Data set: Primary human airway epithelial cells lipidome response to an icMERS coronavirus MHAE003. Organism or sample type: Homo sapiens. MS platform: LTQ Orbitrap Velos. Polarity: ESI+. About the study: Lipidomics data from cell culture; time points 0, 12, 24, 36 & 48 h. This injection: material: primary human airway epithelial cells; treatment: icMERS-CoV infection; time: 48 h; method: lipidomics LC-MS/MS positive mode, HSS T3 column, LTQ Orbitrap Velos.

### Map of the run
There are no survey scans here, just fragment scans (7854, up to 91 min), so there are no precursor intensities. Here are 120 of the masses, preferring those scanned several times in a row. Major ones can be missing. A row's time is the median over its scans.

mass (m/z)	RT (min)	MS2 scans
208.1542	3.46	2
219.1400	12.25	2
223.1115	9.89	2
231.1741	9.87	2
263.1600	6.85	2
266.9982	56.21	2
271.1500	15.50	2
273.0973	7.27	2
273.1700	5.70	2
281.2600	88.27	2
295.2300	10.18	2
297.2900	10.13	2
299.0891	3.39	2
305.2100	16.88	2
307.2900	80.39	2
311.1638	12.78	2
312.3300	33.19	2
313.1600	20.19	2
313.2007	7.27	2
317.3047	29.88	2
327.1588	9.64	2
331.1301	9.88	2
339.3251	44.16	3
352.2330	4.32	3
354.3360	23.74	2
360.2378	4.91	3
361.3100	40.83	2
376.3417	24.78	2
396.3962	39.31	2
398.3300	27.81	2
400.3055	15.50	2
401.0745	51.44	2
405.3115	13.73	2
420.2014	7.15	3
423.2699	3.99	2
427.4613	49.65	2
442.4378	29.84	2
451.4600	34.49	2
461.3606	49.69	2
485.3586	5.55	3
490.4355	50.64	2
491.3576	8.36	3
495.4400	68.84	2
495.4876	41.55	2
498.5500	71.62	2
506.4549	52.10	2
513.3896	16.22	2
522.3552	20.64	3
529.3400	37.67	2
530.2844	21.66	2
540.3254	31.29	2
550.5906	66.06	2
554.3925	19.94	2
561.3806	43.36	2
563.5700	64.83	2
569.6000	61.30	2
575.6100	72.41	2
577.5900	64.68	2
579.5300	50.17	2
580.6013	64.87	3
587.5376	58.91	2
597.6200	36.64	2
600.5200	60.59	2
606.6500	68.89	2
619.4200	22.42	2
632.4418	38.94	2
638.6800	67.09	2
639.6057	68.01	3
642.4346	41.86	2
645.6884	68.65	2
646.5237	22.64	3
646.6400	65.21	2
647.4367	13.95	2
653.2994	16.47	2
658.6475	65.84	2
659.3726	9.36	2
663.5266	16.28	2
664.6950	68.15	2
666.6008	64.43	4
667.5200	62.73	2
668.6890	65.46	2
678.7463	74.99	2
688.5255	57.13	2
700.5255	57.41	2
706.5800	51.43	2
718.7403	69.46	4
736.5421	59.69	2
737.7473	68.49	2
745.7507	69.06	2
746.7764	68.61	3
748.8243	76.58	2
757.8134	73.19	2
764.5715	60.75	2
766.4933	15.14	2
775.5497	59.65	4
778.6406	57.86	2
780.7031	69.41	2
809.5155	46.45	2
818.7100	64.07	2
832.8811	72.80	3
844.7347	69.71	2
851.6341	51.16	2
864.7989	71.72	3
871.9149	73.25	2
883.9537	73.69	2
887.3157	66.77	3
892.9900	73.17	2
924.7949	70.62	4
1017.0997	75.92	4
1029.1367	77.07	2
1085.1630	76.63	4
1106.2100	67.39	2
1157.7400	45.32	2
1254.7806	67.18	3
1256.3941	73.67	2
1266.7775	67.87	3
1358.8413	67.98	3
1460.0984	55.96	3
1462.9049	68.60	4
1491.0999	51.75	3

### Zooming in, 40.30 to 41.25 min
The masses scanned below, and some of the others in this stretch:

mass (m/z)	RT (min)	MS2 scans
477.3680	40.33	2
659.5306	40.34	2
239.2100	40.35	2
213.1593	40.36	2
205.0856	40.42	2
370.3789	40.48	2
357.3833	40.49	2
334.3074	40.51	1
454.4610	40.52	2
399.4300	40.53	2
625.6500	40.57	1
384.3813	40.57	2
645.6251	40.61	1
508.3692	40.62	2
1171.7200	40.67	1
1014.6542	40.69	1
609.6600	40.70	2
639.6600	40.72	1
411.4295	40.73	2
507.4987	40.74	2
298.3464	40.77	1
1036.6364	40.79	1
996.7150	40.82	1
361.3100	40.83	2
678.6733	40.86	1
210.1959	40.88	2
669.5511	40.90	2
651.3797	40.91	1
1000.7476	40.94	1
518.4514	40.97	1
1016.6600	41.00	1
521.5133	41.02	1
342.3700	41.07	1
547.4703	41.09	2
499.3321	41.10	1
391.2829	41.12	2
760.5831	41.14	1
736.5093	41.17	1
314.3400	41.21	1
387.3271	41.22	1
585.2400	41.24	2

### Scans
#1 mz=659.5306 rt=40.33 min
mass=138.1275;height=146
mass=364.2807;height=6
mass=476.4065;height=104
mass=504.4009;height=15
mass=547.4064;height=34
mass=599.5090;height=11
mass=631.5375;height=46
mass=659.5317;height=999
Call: Likely inorganic or metal-containing ion. This scan alone may not settle the call.

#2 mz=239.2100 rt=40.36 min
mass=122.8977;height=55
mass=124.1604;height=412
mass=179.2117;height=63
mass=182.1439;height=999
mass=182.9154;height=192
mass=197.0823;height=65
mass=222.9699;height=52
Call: The ion is C14H27N2O+. This scan alone may not settle the call. Much of the strong signal is not assigned to this ion.

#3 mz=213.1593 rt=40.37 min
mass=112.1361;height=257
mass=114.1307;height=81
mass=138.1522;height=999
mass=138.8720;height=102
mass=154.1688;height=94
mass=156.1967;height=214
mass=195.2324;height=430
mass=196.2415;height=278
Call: Tentative composition C11H21N2O2+. This scan alone may not settle the call. Much of the strong signal is not assigned to this ion.

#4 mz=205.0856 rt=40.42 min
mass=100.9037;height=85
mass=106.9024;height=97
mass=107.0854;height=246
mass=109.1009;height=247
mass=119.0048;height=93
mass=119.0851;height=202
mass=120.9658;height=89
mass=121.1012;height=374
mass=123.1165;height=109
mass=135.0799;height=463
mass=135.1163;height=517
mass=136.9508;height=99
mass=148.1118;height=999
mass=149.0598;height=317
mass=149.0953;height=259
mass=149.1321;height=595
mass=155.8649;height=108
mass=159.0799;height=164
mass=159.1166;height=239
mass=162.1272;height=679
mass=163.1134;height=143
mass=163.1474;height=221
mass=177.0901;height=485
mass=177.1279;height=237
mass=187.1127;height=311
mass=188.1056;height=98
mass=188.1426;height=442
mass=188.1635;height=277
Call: Tentative composition C12H13O3+. This spectrum alone may not be enough to confirm it.

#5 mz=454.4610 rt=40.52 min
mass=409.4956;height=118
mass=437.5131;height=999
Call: Tentative composition C29H60NO2+. This scan alone may not settle the call. Much of the strong signal is not assigned to this ion.

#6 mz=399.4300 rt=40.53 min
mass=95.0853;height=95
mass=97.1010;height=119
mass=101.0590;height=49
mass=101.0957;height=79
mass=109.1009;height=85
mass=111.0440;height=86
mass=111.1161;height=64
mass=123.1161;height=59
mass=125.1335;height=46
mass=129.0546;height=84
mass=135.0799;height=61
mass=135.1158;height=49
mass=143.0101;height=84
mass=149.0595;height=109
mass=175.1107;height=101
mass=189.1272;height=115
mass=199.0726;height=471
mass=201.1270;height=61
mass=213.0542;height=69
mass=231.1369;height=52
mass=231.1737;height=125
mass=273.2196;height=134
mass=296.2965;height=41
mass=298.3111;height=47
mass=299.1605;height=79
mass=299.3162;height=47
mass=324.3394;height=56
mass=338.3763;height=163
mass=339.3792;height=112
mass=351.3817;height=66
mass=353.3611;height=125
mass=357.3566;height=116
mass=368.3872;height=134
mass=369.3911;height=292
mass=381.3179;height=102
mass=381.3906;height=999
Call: Mass differences fit CH5N to 368.3872. Small ions: 123.1161 C9H15+, 111.1161 C8H15+, 109.1009 C8H13+, 97.1010 C7H13+, 95.0853 C7H11+.

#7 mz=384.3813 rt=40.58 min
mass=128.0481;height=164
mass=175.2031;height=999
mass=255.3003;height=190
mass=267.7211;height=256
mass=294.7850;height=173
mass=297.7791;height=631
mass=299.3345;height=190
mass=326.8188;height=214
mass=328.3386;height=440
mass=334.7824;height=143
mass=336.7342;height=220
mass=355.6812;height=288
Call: Tentative composition C24H50NO2+. This scan alone may not settle the call. Much of the strong signal is not assigned to this ion.

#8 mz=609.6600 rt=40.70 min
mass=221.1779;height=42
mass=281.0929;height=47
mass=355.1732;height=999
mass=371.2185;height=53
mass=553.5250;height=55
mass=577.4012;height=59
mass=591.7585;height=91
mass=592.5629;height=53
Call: Likely siloxane background ion. This scan alone may not settle the call.

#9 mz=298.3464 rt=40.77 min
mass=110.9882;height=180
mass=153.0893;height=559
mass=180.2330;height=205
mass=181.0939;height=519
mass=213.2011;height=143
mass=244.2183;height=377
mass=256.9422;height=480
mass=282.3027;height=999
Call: Tentative composition C20H44N+. Much of the strong signal is not assigned to this ion.

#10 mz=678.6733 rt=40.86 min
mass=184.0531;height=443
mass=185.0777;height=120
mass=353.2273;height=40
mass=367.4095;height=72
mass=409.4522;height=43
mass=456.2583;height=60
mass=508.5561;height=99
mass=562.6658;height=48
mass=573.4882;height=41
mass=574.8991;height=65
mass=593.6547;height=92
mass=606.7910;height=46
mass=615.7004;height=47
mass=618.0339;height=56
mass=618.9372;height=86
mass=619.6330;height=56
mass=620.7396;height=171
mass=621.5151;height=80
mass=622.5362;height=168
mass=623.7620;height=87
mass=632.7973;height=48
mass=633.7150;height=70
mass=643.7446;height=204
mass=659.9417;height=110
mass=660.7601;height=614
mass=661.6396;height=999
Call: Tentative composition C44H88NO3+.

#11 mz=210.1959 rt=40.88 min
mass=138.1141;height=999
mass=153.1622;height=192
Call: Ion C12H24N3+, likely [M+H]+ of C12H23N3; structure open. This scan alone may not settle the call.

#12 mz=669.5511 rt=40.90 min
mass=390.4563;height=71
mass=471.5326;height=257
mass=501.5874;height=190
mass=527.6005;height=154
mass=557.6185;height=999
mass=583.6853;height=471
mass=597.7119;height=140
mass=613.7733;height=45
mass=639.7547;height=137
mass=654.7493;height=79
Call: Likely inorganic or metal-containing ion.

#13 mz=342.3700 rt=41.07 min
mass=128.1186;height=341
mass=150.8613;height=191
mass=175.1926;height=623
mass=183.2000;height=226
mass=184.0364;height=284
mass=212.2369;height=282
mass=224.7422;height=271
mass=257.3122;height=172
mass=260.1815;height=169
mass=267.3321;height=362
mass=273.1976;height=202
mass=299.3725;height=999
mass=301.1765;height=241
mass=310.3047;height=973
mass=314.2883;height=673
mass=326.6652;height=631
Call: Tentative composition C22H48NO+. This scan alone may not settle the call. Much of the strong signal is not assigned to this ion.

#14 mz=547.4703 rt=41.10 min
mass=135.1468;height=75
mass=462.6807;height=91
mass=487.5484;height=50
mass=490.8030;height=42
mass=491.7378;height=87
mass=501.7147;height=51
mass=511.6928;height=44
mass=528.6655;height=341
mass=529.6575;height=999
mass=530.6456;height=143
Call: The ion is C35H63O4+. This scan alone may not settle the call. Much of the strong signal is not assigned to this ion.

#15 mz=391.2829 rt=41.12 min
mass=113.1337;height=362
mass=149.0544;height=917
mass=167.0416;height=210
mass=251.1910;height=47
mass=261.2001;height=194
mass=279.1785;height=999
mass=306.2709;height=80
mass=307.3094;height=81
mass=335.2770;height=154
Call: Tentative composition C24H39O4+. Much of the strong signal is not assigned to this ion.

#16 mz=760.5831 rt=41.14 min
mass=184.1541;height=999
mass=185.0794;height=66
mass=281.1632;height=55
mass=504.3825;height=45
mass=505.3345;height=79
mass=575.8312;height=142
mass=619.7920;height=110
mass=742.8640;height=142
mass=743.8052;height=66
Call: Tentative composition C42H83NO8P+. This scan alone may not settle the call. Much of the strong signal is not assigned to this ion.

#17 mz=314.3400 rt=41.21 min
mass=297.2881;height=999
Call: Tentative composition C20H44NO+. This scan alone may not settle the call. Much of the strong signal is not assigned to this ion.

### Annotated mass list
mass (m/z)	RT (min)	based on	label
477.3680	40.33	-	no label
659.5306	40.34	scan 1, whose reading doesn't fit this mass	no label
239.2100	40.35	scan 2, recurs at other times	probably C14H27N2O+ (the spectrum may be mixed) (perhaps background, or a peak's tail)
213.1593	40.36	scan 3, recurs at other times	tentatively C11H21N2O2+ (the spectrum may be mixed) (perhaps background, or a peak's tail)
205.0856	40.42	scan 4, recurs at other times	tentatively C12H13O3+ (perhaps background, or a peak's tail)
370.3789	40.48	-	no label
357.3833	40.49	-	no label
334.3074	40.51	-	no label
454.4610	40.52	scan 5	tentatively C29H60NO2+ (the spectrum may be mixed)
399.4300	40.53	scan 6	no label
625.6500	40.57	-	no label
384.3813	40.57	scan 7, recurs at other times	tentatively C24H50NO2+ (the spectrum may be mixed) (perhaps background, or a peak's tail)
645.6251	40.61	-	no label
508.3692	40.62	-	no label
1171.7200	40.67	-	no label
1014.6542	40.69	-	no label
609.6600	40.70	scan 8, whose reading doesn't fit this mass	no label
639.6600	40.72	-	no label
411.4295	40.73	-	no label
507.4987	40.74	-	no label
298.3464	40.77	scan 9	tentatively C20H44N+ (the spectrum may be mixed)
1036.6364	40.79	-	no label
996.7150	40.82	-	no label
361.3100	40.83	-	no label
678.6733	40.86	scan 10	tentatively C44H88NO3+
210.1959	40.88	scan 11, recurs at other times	probably C12H23N3 [M+H]+ (perhaps background, or a peak's tail)
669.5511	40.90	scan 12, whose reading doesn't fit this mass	no label
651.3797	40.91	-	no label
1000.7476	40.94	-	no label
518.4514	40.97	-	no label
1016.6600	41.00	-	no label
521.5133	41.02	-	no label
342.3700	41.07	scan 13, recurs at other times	tentatively C22H48NO+ (the spectrum may be mixed) (perhaps background, or a peak's tail)
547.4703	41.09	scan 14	probably C35H63O4+ (the spectrum may be mixed)
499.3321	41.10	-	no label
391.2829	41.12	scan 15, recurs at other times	tentatively C24H39O4+ (the spectrum may be mixed) (perhaps background, or a peak's tail)
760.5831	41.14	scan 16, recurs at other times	tentatively C42H83NO8P+ (the spectrum may be mixed) (perhaps background, or a peak's tail)
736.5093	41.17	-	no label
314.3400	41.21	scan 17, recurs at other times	tentatively C20H44NO+ (the spectrum may be mixed) (perhaps background, or a peak's tail)
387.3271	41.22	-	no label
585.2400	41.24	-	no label